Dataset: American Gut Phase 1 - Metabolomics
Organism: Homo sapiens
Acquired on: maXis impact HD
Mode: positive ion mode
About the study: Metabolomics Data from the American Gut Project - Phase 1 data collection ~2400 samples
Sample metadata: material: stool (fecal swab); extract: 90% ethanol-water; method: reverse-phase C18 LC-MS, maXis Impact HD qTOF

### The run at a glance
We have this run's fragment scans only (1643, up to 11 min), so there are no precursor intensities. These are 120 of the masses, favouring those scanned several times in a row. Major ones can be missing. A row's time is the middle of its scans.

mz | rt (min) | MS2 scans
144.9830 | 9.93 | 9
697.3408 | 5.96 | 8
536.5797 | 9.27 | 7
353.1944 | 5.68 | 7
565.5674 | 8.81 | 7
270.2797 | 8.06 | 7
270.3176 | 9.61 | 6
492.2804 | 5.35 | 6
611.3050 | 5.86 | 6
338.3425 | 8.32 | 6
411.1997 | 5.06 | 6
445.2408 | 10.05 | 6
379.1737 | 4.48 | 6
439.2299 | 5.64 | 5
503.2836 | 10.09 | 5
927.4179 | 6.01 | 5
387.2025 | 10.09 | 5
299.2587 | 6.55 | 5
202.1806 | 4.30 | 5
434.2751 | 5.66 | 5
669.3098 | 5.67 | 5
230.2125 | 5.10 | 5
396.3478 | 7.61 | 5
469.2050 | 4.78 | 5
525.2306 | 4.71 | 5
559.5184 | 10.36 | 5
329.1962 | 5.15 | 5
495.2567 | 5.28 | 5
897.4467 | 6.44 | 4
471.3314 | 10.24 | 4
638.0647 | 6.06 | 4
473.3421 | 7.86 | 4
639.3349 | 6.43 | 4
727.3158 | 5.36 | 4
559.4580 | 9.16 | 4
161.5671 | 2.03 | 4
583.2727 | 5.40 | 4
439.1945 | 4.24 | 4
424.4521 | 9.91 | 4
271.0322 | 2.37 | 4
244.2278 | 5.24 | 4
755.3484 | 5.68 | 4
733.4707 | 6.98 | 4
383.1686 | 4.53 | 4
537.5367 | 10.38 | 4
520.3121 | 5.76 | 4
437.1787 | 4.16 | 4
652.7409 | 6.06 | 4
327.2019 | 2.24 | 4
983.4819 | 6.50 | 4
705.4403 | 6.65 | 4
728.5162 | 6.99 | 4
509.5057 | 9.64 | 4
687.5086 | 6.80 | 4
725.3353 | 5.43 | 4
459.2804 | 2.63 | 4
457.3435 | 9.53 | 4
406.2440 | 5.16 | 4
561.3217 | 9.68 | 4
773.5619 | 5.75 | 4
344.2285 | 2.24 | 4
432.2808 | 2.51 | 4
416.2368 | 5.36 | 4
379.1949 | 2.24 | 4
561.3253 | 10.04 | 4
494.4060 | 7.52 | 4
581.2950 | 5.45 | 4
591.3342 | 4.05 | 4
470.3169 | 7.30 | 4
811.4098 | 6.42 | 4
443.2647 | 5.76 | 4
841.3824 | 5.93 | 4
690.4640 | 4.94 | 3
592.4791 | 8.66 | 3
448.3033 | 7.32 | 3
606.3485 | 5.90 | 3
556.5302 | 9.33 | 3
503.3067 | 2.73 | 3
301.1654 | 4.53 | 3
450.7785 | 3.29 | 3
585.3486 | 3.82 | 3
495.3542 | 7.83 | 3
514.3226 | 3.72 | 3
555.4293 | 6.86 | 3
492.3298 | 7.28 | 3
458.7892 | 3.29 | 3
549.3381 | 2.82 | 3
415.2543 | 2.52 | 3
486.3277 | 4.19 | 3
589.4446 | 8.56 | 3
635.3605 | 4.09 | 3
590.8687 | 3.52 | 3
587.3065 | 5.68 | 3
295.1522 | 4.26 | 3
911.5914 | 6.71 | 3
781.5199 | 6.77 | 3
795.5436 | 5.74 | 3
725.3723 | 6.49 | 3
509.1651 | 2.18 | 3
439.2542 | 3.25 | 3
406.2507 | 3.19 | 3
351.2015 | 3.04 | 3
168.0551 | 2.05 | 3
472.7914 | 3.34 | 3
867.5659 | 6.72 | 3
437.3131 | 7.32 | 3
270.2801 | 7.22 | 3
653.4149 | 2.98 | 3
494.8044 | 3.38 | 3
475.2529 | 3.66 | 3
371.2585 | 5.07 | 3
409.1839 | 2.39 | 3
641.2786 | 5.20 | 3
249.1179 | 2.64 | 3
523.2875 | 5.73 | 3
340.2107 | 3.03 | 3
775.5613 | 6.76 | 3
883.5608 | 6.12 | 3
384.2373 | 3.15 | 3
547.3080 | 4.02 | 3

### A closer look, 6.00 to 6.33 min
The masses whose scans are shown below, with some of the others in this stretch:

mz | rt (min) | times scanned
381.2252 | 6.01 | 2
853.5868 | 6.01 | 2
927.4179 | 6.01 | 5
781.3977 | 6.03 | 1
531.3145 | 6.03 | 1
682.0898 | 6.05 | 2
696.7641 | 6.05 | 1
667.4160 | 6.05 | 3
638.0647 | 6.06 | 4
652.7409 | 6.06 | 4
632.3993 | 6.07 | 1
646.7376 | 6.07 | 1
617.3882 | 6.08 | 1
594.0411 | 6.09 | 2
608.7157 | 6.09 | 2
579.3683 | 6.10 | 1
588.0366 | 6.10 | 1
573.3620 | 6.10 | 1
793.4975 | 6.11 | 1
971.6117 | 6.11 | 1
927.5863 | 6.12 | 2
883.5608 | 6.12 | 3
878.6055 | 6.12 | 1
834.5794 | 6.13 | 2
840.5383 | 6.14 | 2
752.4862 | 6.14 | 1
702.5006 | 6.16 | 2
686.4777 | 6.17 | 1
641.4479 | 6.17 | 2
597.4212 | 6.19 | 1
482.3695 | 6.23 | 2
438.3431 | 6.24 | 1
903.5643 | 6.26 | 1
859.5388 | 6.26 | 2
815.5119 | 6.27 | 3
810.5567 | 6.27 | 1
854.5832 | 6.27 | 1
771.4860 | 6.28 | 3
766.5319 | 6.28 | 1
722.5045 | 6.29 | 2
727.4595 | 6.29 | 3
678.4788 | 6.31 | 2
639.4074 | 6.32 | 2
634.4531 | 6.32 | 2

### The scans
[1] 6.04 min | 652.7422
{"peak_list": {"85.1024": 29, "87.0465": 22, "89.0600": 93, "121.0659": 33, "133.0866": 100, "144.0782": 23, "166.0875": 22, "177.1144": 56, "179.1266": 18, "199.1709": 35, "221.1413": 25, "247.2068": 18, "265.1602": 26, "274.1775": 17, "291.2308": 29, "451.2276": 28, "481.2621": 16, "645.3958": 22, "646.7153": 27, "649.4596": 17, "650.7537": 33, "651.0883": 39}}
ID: Fragments with one fitting formula: 89.0600 C4H9O2+. Possible markers: 89.0600 (polyethylene glycol unit).

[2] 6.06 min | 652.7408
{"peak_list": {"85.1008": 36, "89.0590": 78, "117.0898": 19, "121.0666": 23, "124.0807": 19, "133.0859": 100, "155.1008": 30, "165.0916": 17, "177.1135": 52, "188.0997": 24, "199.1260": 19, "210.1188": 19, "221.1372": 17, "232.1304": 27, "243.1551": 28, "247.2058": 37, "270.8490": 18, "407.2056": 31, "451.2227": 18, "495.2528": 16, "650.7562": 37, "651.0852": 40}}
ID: Fragments with one fitting formula: 165.0916 C10H13O2+, 89.0590 C4H9O2+, 85.1008 C6H13+. Possible markers: 89.0590 (polyethylene glycol unit).

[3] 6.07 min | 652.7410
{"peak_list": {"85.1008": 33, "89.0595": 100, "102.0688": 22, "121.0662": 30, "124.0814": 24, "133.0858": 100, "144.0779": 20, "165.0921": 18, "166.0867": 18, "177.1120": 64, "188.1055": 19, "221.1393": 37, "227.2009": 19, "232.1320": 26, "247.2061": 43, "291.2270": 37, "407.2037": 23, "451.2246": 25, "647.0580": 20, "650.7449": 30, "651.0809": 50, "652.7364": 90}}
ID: Fragments with one fitting formula: 166.0867 C9H12NO2+, 89.0595 C4H9O2+, 85.1008 C6H13+. Possible markers: 89.0595 (polyethylene glycol unit).

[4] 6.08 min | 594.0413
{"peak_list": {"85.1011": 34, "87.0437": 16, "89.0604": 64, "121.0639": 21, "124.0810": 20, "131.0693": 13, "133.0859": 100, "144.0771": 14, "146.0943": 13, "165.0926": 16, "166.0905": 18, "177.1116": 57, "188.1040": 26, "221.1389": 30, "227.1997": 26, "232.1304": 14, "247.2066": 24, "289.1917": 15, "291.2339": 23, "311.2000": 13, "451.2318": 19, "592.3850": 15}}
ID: Fragments with one fitting formula: 89.0604 C4H9O2+, 87.0437 C4H7O2+, 85.1011 C6H13+. Possible markers: 89.0604 (polyethylene glycol unit).

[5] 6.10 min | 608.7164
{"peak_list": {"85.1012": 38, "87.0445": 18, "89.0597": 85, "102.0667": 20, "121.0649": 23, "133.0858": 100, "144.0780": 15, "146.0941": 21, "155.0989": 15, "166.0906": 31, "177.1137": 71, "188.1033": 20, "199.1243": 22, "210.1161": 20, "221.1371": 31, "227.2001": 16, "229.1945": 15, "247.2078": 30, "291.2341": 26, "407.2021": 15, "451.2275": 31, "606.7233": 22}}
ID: Fragments with one fitting formula: 121.0649 C8H9O+, 89.0597 C4H9O2+, 87.0445 C4H7O2+, 85.1012 C6H13+. Possible markers: 89.0597 (polyethylene glycol unit).

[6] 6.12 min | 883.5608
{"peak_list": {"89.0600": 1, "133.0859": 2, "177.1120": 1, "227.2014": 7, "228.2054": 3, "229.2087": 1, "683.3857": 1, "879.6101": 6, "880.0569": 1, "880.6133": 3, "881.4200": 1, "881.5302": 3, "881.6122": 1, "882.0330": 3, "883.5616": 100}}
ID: Tentatively CCCCCCCCCCCC(=O)OCCOCCOCCOCCOCCOCCOCCOCCOCCOCCOCCOCCOCCOCCOCCO or a related isomer (C42H84O17, [M+Na]+).

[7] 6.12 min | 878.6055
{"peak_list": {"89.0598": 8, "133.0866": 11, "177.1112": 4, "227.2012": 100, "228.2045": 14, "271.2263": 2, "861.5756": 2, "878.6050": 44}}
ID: Comes out with scan 6, and the two masses fit one molecule, C42H84O17, as [M+Na]+ there and [M+NH4]+ here. [M+NH4]+ of C42H84O17; probably CCCCCCCCCCCC(=O)OCCOCCOCCOCCOCCOCCOCCOCCOCCOCCOCCOCCOCCOCCOCCO or a near isomer. Estimated probability 0.76. Class: Fatty Acyls.
Peak formulas, by exact mass: 878.6050 = precursor | 227.2012 = C14H27O2+ | 89.0598 = C4H9O2+

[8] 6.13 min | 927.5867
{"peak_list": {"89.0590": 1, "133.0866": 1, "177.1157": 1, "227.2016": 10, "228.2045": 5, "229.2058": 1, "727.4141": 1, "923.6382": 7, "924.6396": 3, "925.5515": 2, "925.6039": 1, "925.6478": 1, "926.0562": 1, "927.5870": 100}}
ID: Best ion formula, uncertain: C44H88NaO18+. This scan alone may not settle the call.

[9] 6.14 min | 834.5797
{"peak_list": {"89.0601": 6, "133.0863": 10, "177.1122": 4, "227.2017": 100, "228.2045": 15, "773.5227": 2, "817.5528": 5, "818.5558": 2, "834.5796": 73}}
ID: Fragments with one fitting formula: 89.0601 C4H9O2+.

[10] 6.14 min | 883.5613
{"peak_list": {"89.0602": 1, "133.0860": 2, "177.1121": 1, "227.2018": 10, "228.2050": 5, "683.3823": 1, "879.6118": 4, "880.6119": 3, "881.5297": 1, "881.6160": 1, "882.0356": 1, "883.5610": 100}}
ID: Elutes with scan 7, and together they fit one molecule, C42H84O17, as [M+NH4]+ there and [M+Na]+ here. So this ion is probably C42H84NaO17+.

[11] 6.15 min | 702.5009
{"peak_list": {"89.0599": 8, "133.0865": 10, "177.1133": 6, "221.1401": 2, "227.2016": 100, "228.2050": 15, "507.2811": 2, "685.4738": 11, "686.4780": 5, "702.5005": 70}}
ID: Best ion formula, uncertain: C34H72NO13+. This scan alone may not settle the call.

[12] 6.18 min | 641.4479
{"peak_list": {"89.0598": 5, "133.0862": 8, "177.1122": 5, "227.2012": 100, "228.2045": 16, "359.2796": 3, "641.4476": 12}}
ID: [M+H]+ of C32H64O12; probably CCCCCCCCCCCC(=O)OCCOCCOCCOCCOCCOCCOCCOCCOCCOCCO or a near isomer. Estimated probability 0.78. Class: Fatty Acyls.
Peak formulas, by exact mass: 641.4476 = precursor | 227.2012 = C14H27O2+ | 177.1122 = C8H17O4+ | 89.0598 = C4H9O2+

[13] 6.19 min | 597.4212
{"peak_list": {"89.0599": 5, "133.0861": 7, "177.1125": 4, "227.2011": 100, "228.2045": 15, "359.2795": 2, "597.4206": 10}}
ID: [M+H]+ of C30H60O11; probably CCCCCCCCCCCC(=O)OCCOCCOCCOCCOCCOCCOCCOCCOCCO or a near isomer. Estimated probability 0.70. Class: Fatty Acyls.
Peak formulas, by exact mass: 597.4206 = precursor | 227.2011 = C14H27O2+ | 89.0599 = C4H9O2+

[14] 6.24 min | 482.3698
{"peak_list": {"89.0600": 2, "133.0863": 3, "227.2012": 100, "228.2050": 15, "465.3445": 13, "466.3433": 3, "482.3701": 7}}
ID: [M+NH4]+ of C24H48O8; probably CCCCCCCCCCCC(=O)OCCOCCOCCOCCOCCOCCO or a near isomer. Estimated probability 0.77. Class: Fatty Acyls.
Peak formulas, by exact mass: 482.3701 = precursor | 227.2012 = C14H27O2+

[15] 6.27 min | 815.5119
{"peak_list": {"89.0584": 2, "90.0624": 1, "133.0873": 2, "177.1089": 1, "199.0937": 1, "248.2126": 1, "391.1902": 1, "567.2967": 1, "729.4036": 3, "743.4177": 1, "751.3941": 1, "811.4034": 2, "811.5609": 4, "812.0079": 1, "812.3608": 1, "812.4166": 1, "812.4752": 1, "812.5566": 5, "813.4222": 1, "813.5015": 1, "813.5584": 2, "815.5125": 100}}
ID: Best ion formula, uncertain: C41H76NaO14+. Another ion of the same compound would help confirm this.

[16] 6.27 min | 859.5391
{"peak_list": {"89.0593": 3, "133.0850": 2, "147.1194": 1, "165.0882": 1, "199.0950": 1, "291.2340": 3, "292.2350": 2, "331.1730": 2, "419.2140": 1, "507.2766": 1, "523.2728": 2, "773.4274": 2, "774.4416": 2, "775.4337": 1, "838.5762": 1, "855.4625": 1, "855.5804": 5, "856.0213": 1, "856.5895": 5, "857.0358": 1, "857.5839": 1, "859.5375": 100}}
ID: Best ion formula, uncertain: C43H80NaO15+. This scan alone may not settle the call.

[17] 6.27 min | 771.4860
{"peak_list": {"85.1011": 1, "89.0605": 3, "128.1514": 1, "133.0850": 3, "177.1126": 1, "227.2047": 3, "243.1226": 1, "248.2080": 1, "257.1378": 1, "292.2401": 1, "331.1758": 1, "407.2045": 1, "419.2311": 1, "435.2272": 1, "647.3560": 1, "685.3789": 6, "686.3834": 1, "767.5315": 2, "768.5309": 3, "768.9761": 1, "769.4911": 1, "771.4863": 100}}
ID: Ion C39H72NaO13+, likely [M+Na]+ of C39H72O13; structure open. This scan alone may not settle the call. Estimated probability 0.73.
Peak formulas, by exact mass: 771.4863 = precursor | 685.3789 = C33H58NaO13+ (C6H14 lost) | 647.3560 = C30H56NaO13+ | 331.1758 = C16H27O7+ | 292.2401 = C19H32O2+• | 257.1378 = C13H21O5+ | 243.1226 = C12H19O5+ | 177.1126 = C8H17O4+ | 89.0605 = C4H9O2+ | 85.1011 = C6H13+
Chance of each structure for C39H72O13 [M+Na]+: CCCCCCCCCc1ccc(OCCOCCOCCOCCOCCOCCOCCOCCOCCOCCOCCOCCO)cc1: 0.35 | CCCCCCC(C)(C)c1ccc(OCCOCCOCCOCCOCCOCCOCCOCCOCCOCCOCCOCCO)cc1: 0.06 | something else: 0.59

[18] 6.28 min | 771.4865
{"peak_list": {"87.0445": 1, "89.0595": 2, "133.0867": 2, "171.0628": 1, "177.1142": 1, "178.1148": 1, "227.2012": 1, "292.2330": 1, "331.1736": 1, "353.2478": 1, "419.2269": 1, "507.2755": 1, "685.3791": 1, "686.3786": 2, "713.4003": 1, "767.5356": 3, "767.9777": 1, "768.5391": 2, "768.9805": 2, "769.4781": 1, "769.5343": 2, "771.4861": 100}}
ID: Best ion formula, uncertain: C39H72NaO13+.

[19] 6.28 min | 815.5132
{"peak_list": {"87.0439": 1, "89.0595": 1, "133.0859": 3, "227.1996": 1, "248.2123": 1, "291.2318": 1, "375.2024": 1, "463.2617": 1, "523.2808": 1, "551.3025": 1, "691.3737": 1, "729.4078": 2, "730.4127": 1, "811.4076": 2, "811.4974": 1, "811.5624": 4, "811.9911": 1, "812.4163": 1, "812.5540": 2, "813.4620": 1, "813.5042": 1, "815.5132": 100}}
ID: Best ion formula, uncertain: C41H76NaO14+. Another ion of the same compound would help confirm this.

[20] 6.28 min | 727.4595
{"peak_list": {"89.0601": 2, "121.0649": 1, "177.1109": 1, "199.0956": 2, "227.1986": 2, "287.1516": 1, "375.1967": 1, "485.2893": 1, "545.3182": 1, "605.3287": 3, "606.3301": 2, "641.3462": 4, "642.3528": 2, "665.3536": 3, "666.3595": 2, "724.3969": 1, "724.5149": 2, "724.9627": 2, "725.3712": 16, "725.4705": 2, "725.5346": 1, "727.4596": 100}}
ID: Best ion formula, uncertain: C37H68NaO12+. Another ion of the same compound would help confirm this.

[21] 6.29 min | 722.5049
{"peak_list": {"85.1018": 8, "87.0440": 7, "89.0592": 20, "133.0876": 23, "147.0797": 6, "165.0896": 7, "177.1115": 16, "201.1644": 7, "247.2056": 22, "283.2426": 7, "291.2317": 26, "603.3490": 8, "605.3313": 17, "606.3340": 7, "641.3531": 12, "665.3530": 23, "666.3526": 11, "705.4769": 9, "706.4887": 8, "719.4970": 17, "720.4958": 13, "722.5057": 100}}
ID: Best ion formula, uncertain: C37H72NO12+.

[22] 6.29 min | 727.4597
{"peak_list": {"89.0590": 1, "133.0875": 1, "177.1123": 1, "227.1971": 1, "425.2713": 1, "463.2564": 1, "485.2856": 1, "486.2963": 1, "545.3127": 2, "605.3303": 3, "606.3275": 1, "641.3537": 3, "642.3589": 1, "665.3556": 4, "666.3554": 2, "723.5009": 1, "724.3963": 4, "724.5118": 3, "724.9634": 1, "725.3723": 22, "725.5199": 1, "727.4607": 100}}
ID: Best ion formula, uncertain: C37H68NaO12+. Another ion of the same compound would help confirm this.

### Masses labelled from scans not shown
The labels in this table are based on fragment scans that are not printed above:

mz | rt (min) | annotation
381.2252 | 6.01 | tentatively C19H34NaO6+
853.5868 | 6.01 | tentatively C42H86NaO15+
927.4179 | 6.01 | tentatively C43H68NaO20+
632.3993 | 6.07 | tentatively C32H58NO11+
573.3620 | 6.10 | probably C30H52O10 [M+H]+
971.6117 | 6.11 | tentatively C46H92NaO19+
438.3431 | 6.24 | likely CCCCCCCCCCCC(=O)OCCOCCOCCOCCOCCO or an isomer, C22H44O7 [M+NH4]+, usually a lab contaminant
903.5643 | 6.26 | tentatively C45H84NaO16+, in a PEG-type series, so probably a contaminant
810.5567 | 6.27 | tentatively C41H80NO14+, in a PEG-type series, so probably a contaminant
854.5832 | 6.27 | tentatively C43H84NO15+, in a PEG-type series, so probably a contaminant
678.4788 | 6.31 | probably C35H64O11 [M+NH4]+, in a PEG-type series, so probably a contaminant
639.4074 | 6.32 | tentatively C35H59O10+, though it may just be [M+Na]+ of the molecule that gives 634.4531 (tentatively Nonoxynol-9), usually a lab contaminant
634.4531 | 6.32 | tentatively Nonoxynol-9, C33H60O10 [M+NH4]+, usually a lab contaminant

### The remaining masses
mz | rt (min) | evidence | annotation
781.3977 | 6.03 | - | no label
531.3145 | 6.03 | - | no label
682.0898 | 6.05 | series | likely an ethoxylated polymer, in a series with steps of C2H4O
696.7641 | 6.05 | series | likely an ethoxylated polymer, in a series with steps of C2H4O
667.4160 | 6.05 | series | likely an ethoxylated polymer, in a series with steps of C2H4O
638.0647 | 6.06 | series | likely an ethoxylated polymer, in a series with steps of C2H4O
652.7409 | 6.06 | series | likely an ethoxylated polymer, in a series with steps of C2H4O
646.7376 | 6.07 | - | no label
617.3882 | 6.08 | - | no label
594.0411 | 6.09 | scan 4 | no label
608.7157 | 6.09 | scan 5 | no label
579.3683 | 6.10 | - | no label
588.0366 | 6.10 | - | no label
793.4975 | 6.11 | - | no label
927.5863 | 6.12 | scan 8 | tentatively C44H88NaO18+
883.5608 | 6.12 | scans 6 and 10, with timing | probably [M+Na]+ of the molecule that gives 878.6055 (C42H84O17), usually a lab contaminant
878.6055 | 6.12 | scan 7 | likely CCCCCCCCCCCC(=O)OCCOCCOCCOCCOCCOCCOCCOCCOCCOCCOCCOCCOCCOCCOCCO or an isomer, C42H84O17 [M+NH4]+, usually a lab contaminant
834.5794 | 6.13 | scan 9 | no label
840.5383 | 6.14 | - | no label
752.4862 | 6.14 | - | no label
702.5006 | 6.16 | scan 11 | tentatively C34H72NO13+
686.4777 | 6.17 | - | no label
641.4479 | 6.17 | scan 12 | likely CCCCCCCCCCCC(=O)OCCOCCOCCOCCOCCOCCOCCOCCOCCOCCO or an isomer, C32H64O12 [M+H]+, usually a lab contaminant
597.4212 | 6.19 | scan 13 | likely CCCCCCCCCCCC(=O)OCCOCCOCCOCCOCCOCCOCCOCCOCCO or an isomer, C30H60O11 [M+H]+, usually a lab contaminant
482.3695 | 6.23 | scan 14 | likely CCCCCCCCCCCC(=O)OCCOCCOCCOCCOCCOCCO or an isomer, C24H48O8 [M+NH4]+, usually a lab contaminant
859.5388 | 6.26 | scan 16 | tentatively C43H80NaO15+, in a PEG-type series, so probably a contaminant
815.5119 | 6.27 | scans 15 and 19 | tentatively C41H76NaO14+, in a PEG-type series, so probably a contaminant
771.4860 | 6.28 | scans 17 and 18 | probably C39H72O13 [M+Na]+, in a PEG-type series, so probably a contaminant
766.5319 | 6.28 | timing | probably [M+NH4]+ of the molecule that gives 771.4860 (C39H72O13), in a PEG-type series, so probably a contaminant
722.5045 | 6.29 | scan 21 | tentatively C37H72NO12+, in a PEG-type series, so probably a contaminant
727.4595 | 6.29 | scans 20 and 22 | tentatively C37H68NaO12+, in a PEG-type series, so probably a contaminant

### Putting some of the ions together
- At 6.12 min, 2 masses probably come from one molecule, likely CCCCCCCCCCCC(=O)OCCOCCOCCOCCOCCOCCOCCOCCOCCOCCOCCOCCOCCOCCOCCO or an isomer (C42H84O17), usually a lab contaminant: 878.6055 [M+NH4]+ and 883.5608 [M+Na]+.
- At 6.28 min, 2 masses probably come from one molecule, C39H72O13, in a PEG-type series, so probably a contaminant: 771.4860 [M+Na]+ and 766.5319 [M+NH4]+.